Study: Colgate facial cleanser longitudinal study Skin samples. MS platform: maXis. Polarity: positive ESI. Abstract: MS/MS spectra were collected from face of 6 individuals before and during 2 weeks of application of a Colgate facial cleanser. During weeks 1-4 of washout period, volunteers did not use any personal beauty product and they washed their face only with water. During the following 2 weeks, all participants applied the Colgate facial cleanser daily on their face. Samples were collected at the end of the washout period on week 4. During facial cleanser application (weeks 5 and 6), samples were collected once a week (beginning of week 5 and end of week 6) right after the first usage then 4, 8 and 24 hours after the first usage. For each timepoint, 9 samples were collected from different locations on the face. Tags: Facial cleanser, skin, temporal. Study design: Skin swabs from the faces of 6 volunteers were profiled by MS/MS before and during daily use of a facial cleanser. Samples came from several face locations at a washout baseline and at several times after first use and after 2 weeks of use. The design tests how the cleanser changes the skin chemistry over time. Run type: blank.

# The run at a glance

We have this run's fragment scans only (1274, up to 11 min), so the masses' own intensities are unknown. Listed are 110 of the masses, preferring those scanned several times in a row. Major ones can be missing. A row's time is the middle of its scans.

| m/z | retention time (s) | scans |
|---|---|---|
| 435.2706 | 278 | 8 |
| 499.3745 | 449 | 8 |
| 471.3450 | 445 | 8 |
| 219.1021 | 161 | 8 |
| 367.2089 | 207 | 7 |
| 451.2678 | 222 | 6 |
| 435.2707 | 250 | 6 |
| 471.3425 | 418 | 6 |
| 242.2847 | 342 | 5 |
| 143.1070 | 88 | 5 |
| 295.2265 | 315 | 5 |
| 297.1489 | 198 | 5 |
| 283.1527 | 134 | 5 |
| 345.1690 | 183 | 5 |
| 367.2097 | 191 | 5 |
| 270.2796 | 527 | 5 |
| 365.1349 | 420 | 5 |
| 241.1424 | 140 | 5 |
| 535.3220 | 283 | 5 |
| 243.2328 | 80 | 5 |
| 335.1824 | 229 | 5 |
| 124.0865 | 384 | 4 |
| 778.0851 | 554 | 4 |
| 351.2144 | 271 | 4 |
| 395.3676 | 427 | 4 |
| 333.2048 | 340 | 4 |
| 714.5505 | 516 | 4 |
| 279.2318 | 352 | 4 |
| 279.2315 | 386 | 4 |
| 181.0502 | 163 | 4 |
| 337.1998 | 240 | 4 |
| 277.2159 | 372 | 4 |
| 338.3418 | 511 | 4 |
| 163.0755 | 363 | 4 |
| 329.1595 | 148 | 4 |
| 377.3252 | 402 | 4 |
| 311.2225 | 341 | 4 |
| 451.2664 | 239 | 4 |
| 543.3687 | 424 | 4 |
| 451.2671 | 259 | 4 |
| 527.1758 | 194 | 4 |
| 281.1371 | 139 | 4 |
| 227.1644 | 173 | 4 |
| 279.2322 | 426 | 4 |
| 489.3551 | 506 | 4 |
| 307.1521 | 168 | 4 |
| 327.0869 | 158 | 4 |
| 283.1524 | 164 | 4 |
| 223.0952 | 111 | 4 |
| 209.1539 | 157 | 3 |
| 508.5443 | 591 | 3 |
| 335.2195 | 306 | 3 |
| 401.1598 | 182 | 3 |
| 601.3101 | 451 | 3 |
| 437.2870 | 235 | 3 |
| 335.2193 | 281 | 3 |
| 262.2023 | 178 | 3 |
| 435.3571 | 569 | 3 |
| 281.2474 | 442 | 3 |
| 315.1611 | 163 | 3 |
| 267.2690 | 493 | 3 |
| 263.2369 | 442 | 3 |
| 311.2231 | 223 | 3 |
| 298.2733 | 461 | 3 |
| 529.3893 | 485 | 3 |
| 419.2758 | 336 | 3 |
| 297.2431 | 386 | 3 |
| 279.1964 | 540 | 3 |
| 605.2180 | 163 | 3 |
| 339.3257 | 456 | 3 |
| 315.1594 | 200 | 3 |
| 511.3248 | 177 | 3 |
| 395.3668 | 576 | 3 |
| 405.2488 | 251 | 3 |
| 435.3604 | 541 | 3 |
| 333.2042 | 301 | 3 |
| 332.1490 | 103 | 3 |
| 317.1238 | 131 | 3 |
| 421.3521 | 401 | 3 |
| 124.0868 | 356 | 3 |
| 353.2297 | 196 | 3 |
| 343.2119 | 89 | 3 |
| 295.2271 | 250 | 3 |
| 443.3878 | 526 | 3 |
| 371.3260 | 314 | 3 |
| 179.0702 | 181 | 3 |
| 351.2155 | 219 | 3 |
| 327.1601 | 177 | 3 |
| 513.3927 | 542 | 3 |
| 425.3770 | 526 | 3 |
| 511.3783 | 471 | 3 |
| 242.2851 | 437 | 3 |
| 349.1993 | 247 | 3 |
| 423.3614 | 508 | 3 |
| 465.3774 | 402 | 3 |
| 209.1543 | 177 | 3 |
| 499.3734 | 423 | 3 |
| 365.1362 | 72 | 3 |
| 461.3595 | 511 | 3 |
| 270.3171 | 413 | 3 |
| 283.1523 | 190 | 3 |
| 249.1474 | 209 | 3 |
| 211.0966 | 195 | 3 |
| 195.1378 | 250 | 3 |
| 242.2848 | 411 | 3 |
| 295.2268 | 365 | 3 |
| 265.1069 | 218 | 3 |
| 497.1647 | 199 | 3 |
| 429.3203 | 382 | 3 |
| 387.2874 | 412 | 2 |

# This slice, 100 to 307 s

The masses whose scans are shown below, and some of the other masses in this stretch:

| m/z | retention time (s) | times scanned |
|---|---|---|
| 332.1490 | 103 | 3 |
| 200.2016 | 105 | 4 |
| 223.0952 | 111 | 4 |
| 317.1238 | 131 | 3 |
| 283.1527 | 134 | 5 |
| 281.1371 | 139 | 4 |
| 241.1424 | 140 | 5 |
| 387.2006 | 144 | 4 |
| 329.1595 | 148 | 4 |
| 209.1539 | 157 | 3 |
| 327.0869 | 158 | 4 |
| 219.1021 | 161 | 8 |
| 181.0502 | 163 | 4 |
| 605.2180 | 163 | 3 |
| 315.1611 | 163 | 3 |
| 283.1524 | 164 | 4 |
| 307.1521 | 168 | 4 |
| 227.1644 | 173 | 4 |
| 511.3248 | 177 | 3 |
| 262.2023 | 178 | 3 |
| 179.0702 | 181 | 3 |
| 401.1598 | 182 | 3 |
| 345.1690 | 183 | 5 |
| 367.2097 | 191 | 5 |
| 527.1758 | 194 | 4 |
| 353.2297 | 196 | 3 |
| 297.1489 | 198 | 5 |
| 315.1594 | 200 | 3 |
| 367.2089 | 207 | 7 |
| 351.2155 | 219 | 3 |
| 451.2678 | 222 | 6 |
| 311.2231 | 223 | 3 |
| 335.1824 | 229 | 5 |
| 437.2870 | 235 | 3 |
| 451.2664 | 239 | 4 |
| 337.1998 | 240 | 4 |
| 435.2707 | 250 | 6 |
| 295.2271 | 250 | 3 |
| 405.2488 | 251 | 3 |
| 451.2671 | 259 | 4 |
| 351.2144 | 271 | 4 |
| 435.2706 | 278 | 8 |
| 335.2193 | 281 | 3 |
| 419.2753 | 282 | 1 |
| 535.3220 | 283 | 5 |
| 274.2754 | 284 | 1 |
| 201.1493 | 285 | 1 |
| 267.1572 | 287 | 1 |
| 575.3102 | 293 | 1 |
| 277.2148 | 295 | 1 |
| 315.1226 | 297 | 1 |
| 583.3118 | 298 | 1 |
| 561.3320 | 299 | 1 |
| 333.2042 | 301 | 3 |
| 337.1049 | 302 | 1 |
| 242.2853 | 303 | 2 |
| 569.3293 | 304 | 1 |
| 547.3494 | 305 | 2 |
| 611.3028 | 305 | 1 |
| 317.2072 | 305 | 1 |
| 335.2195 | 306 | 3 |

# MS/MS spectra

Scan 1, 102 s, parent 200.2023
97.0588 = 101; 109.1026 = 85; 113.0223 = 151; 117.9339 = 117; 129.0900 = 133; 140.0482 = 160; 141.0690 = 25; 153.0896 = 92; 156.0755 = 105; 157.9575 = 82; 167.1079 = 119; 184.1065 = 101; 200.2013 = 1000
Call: Best ion formula, uncertain: C12H26NO+. This scan alone may not settle the call.

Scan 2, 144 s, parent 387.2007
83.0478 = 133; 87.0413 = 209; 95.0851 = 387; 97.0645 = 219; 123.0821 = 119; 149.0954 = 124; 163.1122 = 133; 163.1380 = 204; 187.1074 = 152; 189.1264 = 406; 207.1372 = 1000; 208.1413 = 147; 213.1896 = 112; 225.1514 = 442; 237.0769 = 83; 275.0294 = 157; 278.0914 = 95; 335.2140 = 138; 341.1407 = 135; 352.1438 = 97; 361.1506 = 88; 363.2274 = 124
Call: Ion C19H31O8+, likely [M+H]+ of C19H30O8; structure open. Confidence 0.90.
Peak assignments:
83.0478 = C5H7O+
95.0851 = C7H11+
97.0645 = C6H9O+
149.0954 = C10H13O+
163.1122 = C11H15O+
189.1264 = C13H17O+ (C6H14O7 lost)
207.1372 = C13H19O2+ (C6H12O6 lost)

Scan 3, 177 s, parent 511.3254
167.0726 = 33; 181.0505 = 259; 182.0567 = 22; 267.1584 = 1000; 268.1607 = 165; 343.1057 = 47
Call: Ion formula C26H48NaO8+; adduct and structure open. Confidence 0.98.
Peak assignments:
181.0505 = C9H9O4+

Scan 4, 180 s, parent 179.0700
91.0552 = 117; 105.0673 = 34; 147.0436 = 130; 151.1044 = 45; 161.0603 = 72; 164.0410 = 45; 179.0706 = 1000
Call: Ion formula C10H11O3+; adduct and structure open. Confidence 1.00.
Possible structures for C10H10O3 [M+H]+ (probability):
Coniferyl aldehyde, COc1cc(C=CC=O)ccc1O: 0.06
Methyl 4-hydroxycinnamate, COC(=O)C=Cc1ccc(O)cc1: 0.05
none of these: 0.89
Peak assignments:
91.0552 = C7H7+ (C3H4O3 lost)
147.0436 = C9H7O2+ (CH4O lost)
161.0603 = C10H9O2+ (H2O lost)
179.0706 = C10H11O3+ (precursor)

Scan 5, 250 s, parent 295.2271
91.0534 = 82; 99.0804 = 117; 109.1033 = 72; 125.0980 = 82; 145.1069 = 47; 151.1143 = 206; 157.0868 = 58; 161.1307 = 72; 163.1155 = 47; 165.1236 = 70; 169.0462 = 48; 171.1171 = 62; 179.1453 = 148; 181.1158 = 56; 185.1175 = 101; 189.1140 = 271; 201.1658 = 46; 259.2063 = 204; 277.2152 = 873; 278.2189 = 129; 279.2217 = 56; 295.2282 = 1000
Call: Ion C18H31O3+, likely [M+H]+ of C18H30O3; structure open. Confidence 0.91.
Peak assignments:
91.0534 = C7H7+
99.0804 = C6H11O+ (C12H20O2 lost)
157.0868 = C8H13O3+ (C10H18 lost)
185.1175 = C10H17O3+ (C8H14 lost)
259.2063 = C18H27O+ (2 H2O lost)
277.2152 = C18H29O2+ (H2O lost)
295.2282 = C18H31O3+ (precursor)

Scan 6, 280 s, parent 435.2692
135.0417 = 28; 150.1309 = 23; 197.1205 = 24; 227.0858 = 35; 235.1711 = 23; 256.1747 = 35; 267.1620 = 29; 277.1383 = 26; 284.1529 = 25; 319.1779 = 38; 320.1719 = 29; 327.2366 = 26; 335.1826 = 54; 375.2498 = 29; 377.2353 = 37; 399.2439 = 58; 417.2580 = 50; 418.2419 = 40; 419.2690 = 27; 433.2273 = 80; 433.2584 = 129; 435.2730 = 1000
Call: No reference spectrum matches. No formula scored well. Losses from the precursor: NH3 to 418.2419, H2O to 417.2580, C2H4O2 to 375.2498.

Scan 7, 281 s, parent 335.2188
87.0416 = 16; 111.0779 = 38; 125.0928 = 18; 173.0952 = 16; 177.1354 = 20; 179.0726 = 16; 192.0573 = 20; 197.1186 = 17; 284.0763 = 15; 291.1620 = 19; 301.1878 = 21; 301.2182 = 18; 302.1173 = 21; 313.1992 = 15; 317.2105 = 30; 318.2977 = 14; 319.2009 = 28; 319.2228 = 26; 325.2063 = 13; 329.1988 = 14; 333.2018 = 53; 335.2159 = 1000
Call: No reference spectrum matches. No formula scored well.

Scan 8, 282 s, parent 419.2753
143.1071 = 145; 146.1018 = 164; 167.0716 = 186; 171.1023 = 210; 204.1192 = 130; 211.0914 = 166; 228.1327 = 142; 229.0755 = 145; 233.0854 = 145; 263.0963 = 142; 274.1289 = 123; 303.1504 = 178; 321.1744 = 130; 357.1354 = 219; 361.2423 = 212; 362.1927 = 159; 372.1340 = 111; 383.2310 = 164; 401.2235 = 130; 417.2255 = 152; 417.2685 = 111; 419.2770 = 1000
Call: Best ion formula, uncertain: C25H39O5+. This scan alone may not settle the call. Much of the strong signal is not assigned to this ion.

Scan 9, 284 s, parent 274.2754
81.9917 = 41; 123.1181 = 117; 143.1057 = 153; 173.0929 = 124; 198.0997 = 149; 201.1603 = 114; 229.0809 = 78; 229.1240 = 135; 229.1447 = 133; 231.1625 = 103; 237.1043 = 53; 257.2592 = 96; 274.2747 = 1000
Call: Best ion formula, uncertain: C16H36NO2+. This scan alone may not settle the call.

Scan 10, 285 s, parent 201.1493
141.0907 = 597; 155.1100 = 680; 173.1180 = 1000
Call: Best ion formula, uncertain: C11H21O3+. Confidence 0.55.
Possible structures for C11H20O3 [M+H]+ (probability):
ethyl 2-acetylheptanoate, CCCCCC(C(C)=O)C(=O)OCC: 0.16
ethyl 2-acetyl-5-methylhexanoate, CCOC(=O)C(CCC(C)C)C(C)=O: 0.03
none of these: 0.81
Peak assignments:
141.0907 = C8H13O2+ (C3H8O lost)
173.1180 = C9H17O3+ (C2H4 lost)

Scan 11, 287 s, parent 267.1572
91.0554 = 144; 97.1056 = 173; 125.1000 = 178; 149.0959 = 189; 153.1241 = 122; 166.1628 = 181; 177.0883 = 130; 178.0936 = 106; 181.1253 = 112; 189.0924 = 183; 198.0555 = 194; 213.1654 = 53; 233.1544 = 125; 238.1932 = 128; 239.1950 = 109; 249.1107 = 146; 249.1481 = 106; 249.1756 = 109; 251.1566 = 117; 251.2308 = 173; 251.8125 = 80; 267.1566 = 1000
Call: Best ion formula, uncertain: C15H23O4+. This scan alone may not settle the call.

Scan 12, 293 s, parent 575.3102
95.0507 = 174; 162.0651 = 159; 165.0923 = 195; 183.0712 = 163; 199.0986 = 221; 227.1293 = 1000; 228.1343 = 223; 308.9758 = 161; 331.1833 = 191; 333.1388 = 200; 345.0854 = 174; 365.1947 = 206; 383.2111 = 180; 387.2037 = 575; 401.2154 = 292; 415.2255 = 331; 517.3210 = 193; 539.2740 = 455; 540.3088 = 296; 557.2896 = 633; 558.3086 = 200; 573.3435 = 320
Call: Ion formula C28H47O12+; adduct and structure open. This scan alone may not settle the call.

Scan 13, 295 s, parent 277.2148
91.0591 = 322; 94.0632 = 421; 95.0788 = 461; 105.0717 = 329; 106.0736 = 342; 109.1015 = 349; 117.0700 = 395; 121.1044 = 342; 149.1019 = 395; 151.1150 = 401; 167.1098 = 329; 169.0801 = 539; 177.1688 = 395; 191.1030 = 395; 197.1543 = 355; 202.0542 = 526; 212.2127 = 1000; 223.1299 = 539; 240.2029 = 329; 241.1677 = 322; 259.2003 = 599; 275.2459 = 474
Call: Best ion formula, uncertain: C18H29O2+. Much of the strong signal is not assigned to this ion.

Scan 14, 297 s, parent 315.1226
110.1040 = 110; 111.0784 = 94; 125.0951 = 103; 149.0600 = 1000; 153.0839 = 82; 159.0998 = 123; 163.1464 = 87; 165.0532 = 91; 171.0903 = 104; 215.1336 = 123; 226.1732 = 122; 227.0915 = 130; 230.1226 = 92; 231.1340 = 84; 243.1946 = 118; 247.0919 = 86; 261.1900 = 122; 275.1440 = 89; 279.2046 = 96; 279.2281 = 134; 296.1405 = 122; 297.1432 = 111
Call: Ion C18H19O5+, likely [M+H]+ of C18H18O5; structure open. Confidence 0.83.
Peak assignments:
125.0951 = C8H13O+ (C10H6O4 lost)
149.0600 = C9H9O2+ (C9H10O3 lost)
165.0532 = C9H9O3+ (C9H10O2 lost)
227.0915 = C11H15O5+ (C7H4 lost)

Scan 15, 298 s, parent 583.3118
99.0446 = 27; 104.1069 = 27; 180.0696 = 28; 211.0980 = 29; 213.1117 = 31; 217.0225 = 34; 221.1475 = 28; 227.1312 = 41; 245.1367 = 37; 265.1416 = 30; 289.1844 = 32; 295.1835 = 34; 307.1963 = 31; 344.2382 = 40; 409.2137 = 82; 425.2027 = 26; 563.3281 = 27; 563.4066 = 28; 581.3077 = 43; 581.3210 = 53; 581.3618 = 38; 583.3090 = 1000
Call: Best ion formula, uncertain: C28H48NaO11+. Another ion of the same compound would help confirm this.

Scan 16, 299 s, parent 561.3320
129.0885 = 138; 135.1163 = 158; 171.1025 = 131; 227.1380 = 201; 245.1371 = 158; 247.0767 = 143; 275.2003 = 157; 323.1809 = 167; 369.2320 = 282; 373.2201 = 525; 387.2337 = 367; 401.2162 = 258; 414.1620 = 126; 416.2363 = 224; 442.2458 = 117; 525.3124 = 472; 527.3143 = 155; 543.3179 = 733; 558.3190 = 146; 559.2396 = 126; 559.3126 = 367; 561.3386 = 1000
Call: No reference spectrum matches. No formula scored well. Losses from the precursor: 2 H2O to 525.3124. Fragments with one fitting formula: 135.1163 C10H15+.

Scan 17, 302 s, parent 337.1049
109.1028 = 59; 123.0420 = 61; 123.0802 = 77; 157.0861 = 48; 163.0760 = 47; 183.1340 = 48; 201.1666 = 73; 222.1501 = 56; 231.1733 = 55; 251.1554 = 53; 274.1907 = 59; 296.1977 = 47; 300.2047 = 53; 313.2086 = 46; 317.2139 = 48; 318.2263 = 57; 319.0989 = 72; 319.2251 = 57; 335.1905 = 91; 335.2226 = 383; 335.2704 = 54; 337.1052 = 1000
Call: Best ion formula, uncertain: C18H18NaO5+. Another ion of the same compound would help confirm this.

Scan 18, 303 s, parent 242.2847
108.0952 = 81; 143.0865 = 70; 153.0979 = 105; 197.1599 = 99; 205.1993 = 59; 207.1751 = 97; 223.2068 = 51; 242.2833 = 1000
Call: Best ion formula, uncertain: C16H36N+.

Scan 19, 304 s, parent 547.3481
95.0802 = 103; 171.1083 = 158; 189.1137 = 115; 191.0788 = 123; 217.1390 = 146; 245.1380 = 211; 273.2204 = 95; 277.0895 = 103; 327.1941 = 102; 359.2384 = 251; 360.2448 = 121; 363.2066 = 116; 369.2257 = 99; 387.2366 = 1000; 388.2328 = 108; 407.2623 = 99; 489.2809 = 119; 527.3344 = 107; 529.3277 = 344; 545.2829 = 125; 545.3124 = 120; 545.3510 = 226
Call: Best ion formula, uncertain: C28H51O10+. This scan alone may not settle the call.

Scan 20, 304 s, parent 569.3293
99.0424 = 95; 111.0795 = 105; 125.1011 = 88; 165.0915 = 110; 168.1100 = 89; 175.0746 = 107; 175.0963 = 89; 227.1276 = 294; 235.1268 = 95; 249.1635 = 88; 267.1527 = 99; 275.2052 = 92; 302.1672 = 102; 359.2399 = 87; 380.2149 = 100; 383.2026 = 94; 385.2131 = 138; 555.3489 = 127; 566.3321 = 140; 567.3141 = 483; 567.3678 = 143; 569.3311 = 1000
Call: Best ion formula, uncertain: C28H50NaO10+. Another ion of the same compound would help confirm this.

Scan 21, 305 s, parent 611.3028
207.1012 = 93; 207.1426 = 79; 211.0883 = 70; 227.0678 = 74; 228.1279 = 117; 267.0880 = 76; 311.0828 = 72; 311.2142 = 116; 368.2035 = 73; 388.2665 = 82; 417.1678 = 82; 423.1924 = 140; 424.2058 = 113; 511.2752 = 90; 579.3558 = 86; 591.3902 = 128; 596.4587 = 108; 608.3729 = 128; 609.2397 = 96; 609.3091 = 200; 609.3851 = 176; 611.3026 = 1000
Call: Ion formula C29H48NaO12+; adduct and structure open. Another ion of the same compound would help confirm this.

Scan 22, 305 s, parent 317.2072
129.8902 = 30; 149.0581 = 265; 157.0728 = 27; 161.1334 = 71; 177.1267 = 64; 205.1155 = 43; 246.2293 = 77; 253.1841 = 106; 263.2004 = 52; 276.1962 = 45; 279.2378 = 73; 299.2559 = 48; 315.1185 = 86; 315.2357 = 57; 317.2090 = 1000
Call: Best ion formula, uncertain: C18H30NaO3+. Another ion of the same compound would help confirm this.

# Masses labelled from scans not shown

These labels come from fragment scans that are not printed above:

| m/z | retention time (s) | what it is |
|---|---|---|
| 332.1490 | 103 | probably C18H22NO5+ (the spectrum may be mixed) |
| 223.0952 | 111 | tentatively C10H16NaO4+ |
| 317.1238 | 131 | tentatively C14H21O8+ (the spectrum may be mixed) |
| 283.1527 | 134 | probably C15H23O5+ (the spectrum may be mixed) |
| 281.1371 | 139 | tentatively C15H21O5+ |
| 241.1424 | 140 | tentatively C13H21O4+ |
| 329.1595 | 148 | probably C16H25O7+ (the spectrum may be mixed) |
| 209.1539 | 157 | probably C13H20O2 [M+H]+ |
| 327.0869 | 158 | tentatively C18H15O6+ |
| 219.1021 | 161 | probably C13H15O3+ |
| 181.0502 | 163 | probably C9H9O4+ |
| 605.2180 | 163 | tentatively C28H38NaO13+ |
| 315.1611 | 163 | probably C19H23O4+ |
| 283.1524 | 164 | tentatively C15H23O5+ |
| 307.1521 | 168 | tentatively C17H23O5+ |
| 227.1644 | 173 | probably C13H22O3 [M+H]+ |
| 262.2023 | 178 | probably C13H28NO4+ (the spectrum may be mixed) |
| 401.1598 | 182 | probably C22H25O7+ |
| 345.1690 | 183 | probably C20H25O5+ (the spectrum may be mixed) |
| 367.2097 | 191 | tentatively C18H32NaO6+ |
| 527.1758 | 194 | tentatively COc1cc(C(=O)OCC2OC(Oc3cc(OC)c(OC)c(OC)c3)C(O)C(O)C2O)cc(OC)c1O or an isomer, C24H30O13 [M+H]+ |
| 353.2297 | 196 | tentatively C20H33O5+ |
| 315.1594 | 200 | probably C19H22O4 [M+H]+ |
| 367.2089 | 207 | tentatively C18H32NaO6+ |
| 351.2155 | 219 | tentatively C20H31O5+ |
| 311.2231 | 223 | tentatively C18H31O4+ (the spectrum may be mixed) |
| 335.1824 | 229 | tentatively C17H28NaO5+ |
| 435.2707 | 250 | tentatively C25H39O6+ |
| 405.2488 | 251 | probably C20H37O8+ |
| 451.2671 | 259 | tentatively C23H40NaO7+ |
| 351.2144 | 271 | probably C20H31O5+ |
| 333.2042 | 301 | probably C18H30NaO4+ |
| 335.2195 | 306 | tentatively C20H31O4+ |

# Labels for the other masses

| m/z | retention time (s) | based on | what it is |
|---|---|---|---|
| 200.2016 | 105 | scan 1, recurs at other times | tentatively C12H26NO+ (perhaps background, or a peak's tail) |
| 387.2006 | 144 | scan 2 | probably C19H30O8 [M+H]+ |
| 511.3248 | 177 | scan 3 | C26H48NaO8+ |
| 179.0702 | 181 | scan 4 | C10H11O3+ |
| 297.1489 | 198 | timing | probably [M+H-H2O]+ of the molecule that gives 315.1594 (C19H22O4) |
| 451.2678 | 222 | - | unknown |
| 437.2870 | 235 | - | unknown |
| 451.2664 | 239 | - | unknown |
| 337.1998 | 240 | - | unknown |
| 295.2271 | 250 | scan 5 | probably C18H30O3 [M+H]+ |
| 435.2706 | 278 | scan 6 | unknown |
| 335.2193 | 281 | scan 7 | unknown |
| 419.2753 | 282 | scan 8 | tentatively C25H39O5+ (the spectrum may be mixed) |
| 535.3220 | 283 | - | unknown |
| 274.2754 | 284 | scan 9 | tentatively C16H36NO2+ |
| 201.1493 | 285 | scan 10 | tentatively C11H21O3+ |
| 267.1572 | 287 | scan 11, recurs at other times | tentatively C15H23O4+ (perhaps background, or a peak's tail) |
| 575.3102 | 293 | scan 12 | probably C28H47O12+ |
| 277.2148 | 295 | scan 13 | tentatively C18H29O2+ (the spectrum may be mixed) |
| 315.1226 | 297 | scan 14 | probably C18H18O5 [M+H]+ |
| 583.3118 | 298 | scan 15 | tentatively C28H48NaO11+ |
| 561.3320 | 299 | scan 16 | unknown |
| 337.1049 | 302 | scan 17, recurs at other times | tentatively C18H18NaO5+ (perhaps background, or a peak's tail) |
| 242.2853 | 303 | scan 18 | tentatively C16H36N+ |
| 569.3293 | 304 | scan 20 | tentatively C28H50NaO10+ |
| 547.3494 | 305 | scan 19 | tentatively C28H51O10+ |
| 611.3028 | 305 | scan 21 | probably C29H48NaO12+ |
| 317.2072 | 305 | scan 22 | tentatively C18H30NaO3+ |

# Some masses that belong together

- At 200 s, 2 masses probably come from one molecule, C19H22O4: 315.1594 [M+H]+ and 297.1489 [M+H-H2O]+.